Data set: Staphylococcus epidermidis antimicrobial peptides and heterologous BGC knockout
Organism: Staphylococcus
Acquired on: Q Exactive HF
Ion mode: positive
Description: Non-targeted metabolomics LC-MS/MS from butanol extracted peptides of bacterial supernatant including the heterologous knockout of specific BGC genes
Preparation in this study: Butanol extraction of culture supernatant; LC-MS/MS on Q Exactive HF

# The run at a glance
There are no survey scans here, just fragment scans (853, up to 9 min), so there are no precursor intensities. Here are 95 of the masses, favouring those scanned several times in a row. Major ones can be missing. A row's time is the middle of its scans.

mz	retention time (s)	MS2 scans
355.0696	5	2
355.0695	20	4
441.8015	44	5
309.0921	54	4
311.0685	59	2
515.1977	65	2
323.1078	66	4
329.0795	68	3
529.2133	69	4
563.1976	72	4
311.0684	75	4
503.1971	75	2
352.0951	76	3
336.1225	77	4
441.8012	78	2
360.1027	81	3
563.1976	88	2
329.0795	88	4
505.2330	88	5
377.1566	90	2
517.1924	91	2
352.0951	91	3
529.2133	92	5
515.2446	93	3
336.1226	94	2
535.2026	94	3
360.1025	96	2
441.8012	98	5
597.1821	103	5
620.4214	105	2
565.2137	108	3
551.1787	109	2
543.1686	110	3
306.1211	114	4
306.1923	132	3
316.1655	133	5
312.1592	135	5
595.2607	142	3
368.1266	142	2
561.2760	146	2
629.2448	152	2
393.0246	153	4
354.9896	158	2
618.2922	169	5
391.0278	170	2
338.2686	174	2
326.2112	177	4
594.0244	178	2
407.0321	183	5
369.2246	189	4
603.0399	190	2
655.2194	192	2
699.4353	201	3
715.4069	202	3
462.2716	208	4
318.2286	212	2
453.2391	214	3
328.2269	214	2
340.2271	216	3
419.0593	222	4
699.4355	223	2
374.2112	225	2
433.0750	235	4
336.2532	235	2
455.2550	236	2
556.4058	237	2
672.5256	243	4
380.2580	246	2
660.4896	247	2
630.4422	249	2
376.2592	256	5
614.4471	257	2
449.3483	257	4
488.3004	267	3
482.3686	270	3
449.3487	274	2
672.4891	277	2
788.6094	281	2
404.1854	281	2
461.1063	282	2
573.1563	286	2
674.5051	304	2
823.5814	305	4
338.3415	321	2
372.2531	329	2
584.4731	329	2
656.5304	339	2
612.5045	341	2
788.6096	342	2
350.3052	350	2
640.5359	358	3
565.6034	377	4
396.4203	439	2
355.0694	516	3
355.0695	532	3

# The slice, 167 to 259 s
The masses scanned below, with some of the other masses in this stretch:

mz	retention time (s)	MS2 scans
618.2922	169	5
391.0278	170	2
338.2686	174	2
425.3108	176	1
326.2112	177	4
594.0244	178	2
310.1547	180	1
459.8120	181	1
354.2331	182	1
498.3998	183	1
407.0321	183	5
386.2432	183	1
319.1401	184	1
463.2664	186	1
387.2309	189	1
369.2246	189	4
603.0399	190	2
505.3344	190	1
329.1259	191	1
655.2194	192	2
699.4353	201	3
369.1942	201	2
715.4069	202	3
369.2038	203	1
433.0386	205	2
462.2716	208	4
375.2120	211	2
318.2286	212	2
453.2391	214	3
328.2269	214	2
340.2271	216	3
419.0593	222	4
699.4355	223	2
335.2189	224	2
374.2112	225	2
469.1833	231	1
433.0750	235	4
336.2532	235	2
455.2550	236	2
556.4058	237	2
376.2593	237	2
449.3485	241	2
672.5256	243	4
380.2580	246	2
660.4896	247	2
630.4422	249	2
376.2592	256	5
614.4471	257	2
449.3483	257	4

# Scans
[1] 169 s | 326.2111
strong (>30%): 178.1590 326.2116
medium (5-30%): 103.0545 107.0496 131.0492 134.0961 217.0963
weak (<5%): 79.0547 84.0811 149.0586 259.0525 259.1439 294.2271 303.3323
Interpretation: Ion formula C21H28NO2+; adduct and structure open. Confidence 0.99.
Peak formulas, by exact mass:
  m/z 79.0547 C6H7+
  m/z 84.0811 C5H10N+
  m/z 103.0545 C8H7+
  m/z 107.0496 C7H7O+
  m/z 131.0492 C9H7O+ loss of C12H21NO
  m/z 134.0961 C9H12N+ loss of C12H16O2
  m/z 178.1590 C12H20N+ loss of C9H8O2
  m/z 326.2116 C21H28NO2+ (precursor)

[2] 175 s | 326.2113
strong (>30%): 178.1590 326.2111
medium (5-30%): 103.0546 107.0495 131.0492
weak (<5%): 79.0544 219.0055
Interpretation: Ion formula C21H28NO2+; adduct and structure open. Confidence 0.99. Likely class: Phenylpropanoic acids.
Peak formulas, by exact mass:
  m/z 79.0544 C6H7+
  m/z 103.0546 C8H7+
  m/z 107.0495 C7H7O+
  m/z 131.0492 C9H7O+ loss of C12H21NO
  m/z 178.1590 C12H20N+ loss of C9H8O2
  m/z 326.2111 C21H28NO2+ (precursor)

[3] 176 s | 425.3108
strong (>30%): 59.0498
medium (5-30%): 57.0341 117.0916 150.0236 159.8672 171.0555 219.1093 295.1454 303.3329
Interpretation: Best structure, with high confidence: PPG (7), CC(O)COC(C)COC(C)COC(C)COC(C)COC(C)COC(C)CO (C21H44O8, [M+H]+). Confidence 0.92. Likely class: Organooxygen compounds. This scan alone may not settle the call.
Candidates for C21H44O8 [M+H]+, with the chance of each:
  0.92 PPG (7), CC(O)COC(C)COC(C)COC(C)COC(C)COC(C)COC(C)CO
  0.08 none of these
Peak formulas, by exact mass:
  m/z 57.0341 C3H5O+
  m/z 59.0498 C3H7O+
  m/z 117.0916 C6H13O2+

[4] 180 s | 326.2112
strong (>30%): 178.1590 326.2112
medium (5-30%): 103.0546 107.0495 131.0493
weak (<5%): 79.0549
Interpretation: Ion formula C21H28NO2+; adduct and structure open. Confidence 0.99. Likely class: Phenylpropanoic acids.
Peak formulas, by exact mass:
  m/z 79.0549 C6H7+
  m/z 103.0546 C8H7+
  m/z 107.0495 C7H7O+
  m/z 131.0493 C9H7O+ loss of C12H21NO
  m/z 178.1590 C12H20N+ loss of C9H8O2
  m/z 326.2112 C21H28NO2+ (precursor)

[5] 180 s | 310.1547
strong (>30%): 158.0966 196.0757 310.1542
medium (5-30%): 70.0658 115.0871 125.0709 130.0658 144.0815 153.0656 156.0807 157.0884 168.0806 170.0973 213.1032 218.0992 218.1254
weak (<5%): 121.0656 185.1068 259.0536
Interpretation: Tentatively CC1c2[nH]c3ccccc3c2CC2C(=O)N3CCCC3C(=O)N21 or a related isomer (C18H19N3O2, [M+H]+). Confidence 0.52. Likely class: Indoles and derivatives.
Peak formulas, by exact mass:
  m/z 70.0658 C4H8N+
  m/z 115.0871 C5H11N2O+ loss of C13H9NO
  m/z 121.0656 C8H9O+ loss of C10H11N3O
  m/z 125.0709 C6H9N2O+ loss of C12H11NO
  m/z 130.0658 C9H8N+ loss of C9H12N2O2
  m/z 144.0815 C10H10N+ loss of C8H10N2O2
  m/z 153.0656 C7H9N2O2+ loss of C11H11N
  m/z 156.0807 C11H10N+ loss of C7H10N2O2
  m/z 157.0884 C11H11N+•
  m/z 158.0966 C11H12N+ loss of C7H8N2O2
  m/z 168.0806 C12H10N+ loss of C6H10N2O2
  m/z 170.0973 C12H12N+ loss of C6H8N2O2
  m/z 196.0757 C13H10NO+ loss of C5H10N2O
  m/z 213.1032 C13H13N2O+ loss of C5H7NO
  m/z 310.1542 C18H20N3O2+ (precursor)

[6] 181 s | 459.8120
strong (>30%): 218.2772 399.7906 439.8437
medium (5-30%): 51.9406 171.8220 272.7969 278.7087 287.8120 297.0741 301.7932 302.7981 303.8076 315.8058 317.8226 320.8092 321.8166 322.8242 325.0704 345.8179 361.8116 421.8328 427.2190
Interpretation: Reads as inorganic or metal-containing ion. Confidence 0.80.

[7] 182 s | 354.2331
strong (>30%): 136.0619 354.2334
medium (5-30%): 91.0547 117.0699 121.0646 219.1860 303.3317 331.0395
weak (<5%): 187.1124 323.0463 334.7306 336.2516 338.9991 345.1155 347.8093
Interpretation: Small ions: 136.0619 C5H6N5+, 121.0646 C8H9O+, 117.0699 C9H9+, 91.0547 C7H7+. Possible markers: 136.0619 (protonated adenine). No formula scored well. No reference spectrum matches.

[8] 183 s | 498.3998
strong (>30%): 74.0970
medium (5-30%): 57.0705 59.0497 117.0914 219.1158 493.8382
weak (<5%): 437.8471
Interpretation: Small ions: 117.0914 C6H13O2+, 74.0970 C4H12N+, 59.0497 C3H7O+, 57.0705 C4H9+. No formula scored well. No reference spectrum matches.

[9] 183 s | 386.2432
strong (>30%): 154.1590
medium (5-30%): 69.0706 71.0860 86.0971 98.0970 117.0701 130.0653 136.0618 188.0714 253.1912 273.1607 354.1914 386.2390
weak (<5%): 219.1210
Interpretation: Formula candidates: C22H32N3O3+ 0.56. Top candidate: [M+H]+ of C22H31N3O3. Assuming C22H32N3O3+: fragment formulas: 273.1607 C16H21N2O2+, 253.1912 C14H25N2O2+, 188.0714 C11H10NO2+, 154.1590 C10H20N+, 130.0653 C9H8N+, 117.0701 C9H9+, 98.0970 C6H12N+, 86.0971 C5H12N+, 71.0860 C5H11+, 69.0706 C5H9+. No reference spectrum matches.

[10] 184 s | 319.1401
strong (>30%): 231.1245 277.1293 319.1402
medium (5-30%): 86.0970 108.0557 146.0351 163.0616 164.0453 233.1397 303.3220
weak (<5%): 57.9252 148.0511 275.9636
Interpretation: Likely formula C15H18N4O4 ([M+H]+, ion C15H19N4O4+). Confidence 0.85.
Peak formulas, by exact mass:
  m/z 86.0970 C5H12N+
  m/z 108.0557 C5H6N3+
  m/z 146.0351 C7H4N3O+ loss of C8H15NO3
  m/z 148.0511 C7H6N3O+ loss of C8H13NO3
  m/z 163.0616 C7H7N4O+ loss of C8H12O3
  m/z 164.0453 C7H6N3O2+ loss of C8H13NO2
  m/z 231.1245 C12H15N4O+ loss of C3H4O3
  m/z 233.1397 C12H17N4O+ loss of C3H2O3
  m/z 277.1293 C13H17N4O3+ loss of C2H2O
  m/z 319.1402 C15H19N4O4+ (precursor)

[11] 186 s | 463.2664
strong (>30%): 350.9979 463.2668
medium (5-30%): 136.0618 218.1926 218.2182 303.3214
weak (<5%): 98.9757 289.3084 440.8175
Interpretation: Ion formula probably C21H44KO8+. This ion alone may not settle the call.

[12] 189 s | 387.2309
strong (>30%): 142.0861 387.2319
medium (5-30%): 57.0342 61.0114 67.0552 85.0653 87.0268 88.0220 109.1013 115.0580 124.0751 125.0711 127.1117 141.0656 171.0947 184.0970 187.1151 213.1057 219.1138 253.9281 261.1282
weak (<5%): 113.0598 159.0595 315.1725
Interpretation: Small ions: 127.1117 C8H15O+, 125.0711 C6H9N2O+, 113.0598 C6H9O2+, 109.1013 C8H13+, 85.0653 C5H9O+. No formula scored well. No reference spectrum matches.

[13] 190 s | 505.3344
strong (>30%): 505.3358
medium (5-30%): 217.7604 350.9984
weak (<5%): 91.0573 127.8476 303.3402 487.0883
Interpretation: Ion formula C24H50NaO9+; adduct and structure open. This ion alone may not settle the call.

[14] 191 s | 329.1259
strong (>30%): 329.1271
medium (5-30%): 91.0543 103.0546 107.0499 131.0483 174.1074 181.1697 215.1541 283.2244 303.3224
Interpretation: Small ions: 103.0546 C8H7+, 91.0543 C7H7+. Possible markers: 91.0543 (benzyl or tropylium). No formula scored well. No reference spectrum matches.

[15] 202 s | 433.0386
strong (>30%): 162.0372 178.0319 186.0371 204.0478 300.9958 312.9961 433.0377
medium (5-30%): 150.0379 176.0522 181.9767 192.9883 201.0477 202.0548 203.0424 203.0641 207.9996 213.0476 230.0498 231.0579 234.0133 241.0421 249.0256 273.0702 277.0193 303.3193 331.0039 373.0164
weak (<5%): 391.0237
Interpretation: Likely formula C17H18Cl2N2O5S ([M+H]+, ion C17H19Cl2N2O5S+). Confidence 0.92.
Candidates for C17H18Cl2N2O5S [M+H]+, with the chance of each:
  0.16 CC(=O)OCC(NC(=O)C(Cl)Cl)C(OC(C)=O)c1ccc2nc(C)sc2c1 (in silico)
  0.84 none of these
Peak formulas, by exact mass:
  m/z 150.0379 C8H8NS+
  m/z 162.0372 C9H8NS+
  m/z 178.0319 C9H8NOS+
  m/z 181.9767 C5H6Cl2NO2+
  m/z 186.0371 C11H8NS+
  m/z 192.9883 C10H6ClS+
  m/z 202.0548 C13H11Cl+•
  m/z 203.0641 C11H11N2S+
  m/z 204.0478 C11H10NOS+
  m/z 207.9996 C10H7ClNS+
  m/z 213.0476 C14H10Cl+
  m/z 249.0256 C12H10ClN2S+ loss of C5H9ClO5
  m/z 273.0702 C14H13N2O2S+ loss of C3H6Cl2O3
  m/z 277.0193 C15H11Cl2O+ loss of C2H8N2O4S
  m/z 300.9958 C15H8ClNO2S+•
  m/z 312.9961 C16H8ClNO2S+•
  m/z 331.0039 C16H9Cl2N2O2+
  m/z 433.0377 C17H19Cl2N2O5S+ (precursor)

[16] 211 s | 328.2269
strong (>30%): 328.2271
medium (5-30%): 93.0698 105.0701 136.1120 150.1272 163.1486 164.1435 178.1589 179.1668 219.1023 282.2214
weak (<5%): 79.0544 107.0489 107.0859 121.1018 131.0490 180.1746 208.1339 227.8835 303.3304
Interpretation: Likely formula C21H29NO2 ([M+H]+, ion C21H30NO2+). Confidence 0.92. Likely class: Carboxylic acids and derivatives.
Peak formulas, by exact mass:
  m/z 79.0544 C6H7+
  m/z 93.0698 C7H9+
  m/z 105.0701 C8H9+
  m/z 107.0489 C7H7O+
  m/z 107.0859 C8H11+
  m/z 121.1018 C9H13+
  m/z 131.0490 C9H7O+ loss of C12H23NO
  m/z 136.1120 C9H14N+ loss of C12H16O2
  m/z 150.1272 C10H16N+ loss of C11H14O2
  m/z 163.1486 C12H19+ loss of C9H11NO2
  m/z 164.1435 C11H18N+ loss of C10H12O2
  m/z 178.1589 C12H20N+ loss of C9H10O2
  m/z 180.1746 C12H22N+ loss of C9H8O2
  m/z 208.1339 C12H18NO2+ loss of C9H12
  m/z 282.2214 C20H28N+ loss of CH2O2
  m/z 328.2271 C21H30NO2+ (precursor)

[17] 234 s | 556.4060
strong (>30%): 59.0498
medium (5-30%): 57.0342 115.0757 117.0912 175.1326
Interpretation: Likely formula C27H54O10 ([M+NH4]+, ion C27H58NO10+). Confidence 0.95. Likely class: Organooxygen compounds.
Candidates for C27H54O10 [M+NH4]+, with the chance of each:
  0.11 CC(O)COC(C)COC(C)COC(C)COC(C)COC(C)COC(C)COC(C)COCC1CO1 (in silico)
  0.03 CC(CO)OCC(C)OCC(C)OCC(C)OCC(C)OCC(C)OCC(C)OCC(C)OCC1CO1 (in silico)
  0.86 none of these
Peak formulas, by exact mass:
  m/z 57.0342 C3H5O+
  m/z 59.0498 C3H7O+
  m/z 115.0757 C6H11O2+
  m/z 117.0912 C6H13O2+
  m/z 175.1326 C9H19O3+

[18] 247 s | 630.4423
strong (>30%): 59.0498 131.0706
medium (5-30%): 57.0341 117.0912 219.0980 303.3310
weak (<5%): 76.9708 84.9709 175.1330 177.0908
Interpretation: Likely formula C30H60O12 ([M+NH4]+, ion C30H64NO12+). Confidence 0.90.
Candidates for C30H60O12 [M+NH4]+, with the chance of each:
  0.11 CC(O)COC(C)COC(C)COC(C)COC(C)COC(C)COC(C)COC(C)COC(C)COC(C)C(=O)O (in silico)
  0.04 CC(O)COC(C)COC(C)COC(C)COC(C)COC(C)COC(C)COC(C)COC(C)COCCC(=O)O
  0.85 none of these
Peak formulas, by exact mass:
  m/z 57.0341 C3H5O+
  m/z 59.0498 C3H7O+
  m/z 117.0912 C6H13O2+
  m/z 131.0706 C6H11O3+
  m/z 175.1330 C9H19O3+
  m/z 177.0908 C11H13O2+

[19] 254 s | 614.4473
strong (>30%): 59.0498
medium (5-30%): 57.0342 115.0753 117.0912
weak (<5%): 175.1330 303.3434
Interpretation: Likely formula C30H60O11 ([M+NH4]+, ion C30H64NO11+). Confidence 0.96.
Candidates for C30H60O11 [M+NH4]+, with the chance of each:
  0.16 CC(O)COC(C)COC(C)COC(C)COC(C)COC(C)COC(C)COC(C)COC(C)COCC1CO1 (in silico)
  0.06 CC(CO)OCC(C)OCC(C)OCC(C)OCC(C)OCC(C)OCC(C)OCC(C)OCC(C)OCC1CO1 (in silico)
  0.78 none of these
Peak formulas, by exact mass:
  m/z 57.0342 C3H5O+
  m/z 59.0498 C3H7O+
  m/z 115.0753 C6H11O2+
  m/z 117.0912 C6H13O2+
  m/z 175.1330 C9H19O3+

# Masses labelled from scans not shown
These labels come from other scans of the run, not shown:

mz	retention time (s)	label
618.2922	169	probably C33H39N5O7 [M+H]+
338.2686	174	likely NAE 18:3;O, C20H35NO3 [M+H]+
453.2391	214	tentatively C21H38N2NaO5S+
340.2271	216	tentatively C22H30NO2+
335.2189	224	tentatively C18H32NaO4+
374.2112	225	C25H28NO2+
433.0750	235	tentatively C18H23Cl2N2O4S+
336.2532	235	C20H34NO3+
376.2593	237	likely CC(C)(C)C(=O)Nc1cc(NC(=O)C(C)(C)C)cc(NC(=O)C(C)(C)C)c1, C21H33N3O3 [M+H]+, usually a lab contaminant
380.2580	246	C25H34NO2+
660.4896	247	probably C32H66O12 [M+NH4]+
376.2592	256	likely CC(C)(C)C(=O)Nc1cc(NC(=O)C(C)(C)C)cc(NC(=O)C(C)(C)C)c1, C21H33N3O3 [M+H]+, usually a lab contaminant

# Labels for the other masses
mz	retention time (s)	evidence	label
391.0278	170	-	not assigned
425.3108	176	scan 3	likely PPG (7), C21H44O8 [M+H]+, usually a lab contaminant
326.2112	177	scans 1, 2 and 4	C21H28NO2+
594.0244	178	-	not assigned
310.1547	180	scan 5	tentatively CC1c2[nH]c3ccccc3c2CC2C(=O)N3CCCC3C(=O)N21 or an isomer, C18H19N3O2 [M+H]+
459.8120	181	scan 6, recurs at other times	probably an inorganic or metal-containing ion (perhaps background, or a peak's tail)
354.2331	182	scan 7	not assigned
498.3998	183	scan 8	not assigned
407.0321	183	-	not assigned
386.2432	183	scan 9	not assigned
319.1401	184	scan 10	probably C15H18N4O4 [M+H]+
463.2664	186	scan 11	tentatively C21H44KO8+
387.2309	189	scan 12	not assigned
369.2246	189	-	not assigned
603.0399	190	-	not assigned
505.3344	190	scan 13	probably C24H50NaO9+
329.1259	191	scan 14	not assigned
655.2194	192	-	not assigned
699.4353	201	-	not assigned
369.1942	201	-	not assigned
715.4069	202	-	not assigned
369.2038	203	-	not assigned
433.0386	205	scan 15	probably C17H18Cl2N2O5S [M+H]+
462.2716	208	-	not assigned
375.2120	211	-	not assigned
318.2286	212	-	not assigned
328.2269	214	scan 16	probably C21H29NO2 [M+H]+
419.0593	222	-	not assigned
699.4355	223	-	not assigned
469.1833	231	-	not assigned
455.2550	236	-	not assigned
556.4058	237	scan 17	probably C27H54O10 [M+NH4]+
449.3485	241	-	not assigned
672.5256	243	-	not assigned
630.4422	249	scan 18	probably C30H60O12 [M+NH4]+
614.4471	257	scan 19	probably C30H60O11 [M+NH4]+
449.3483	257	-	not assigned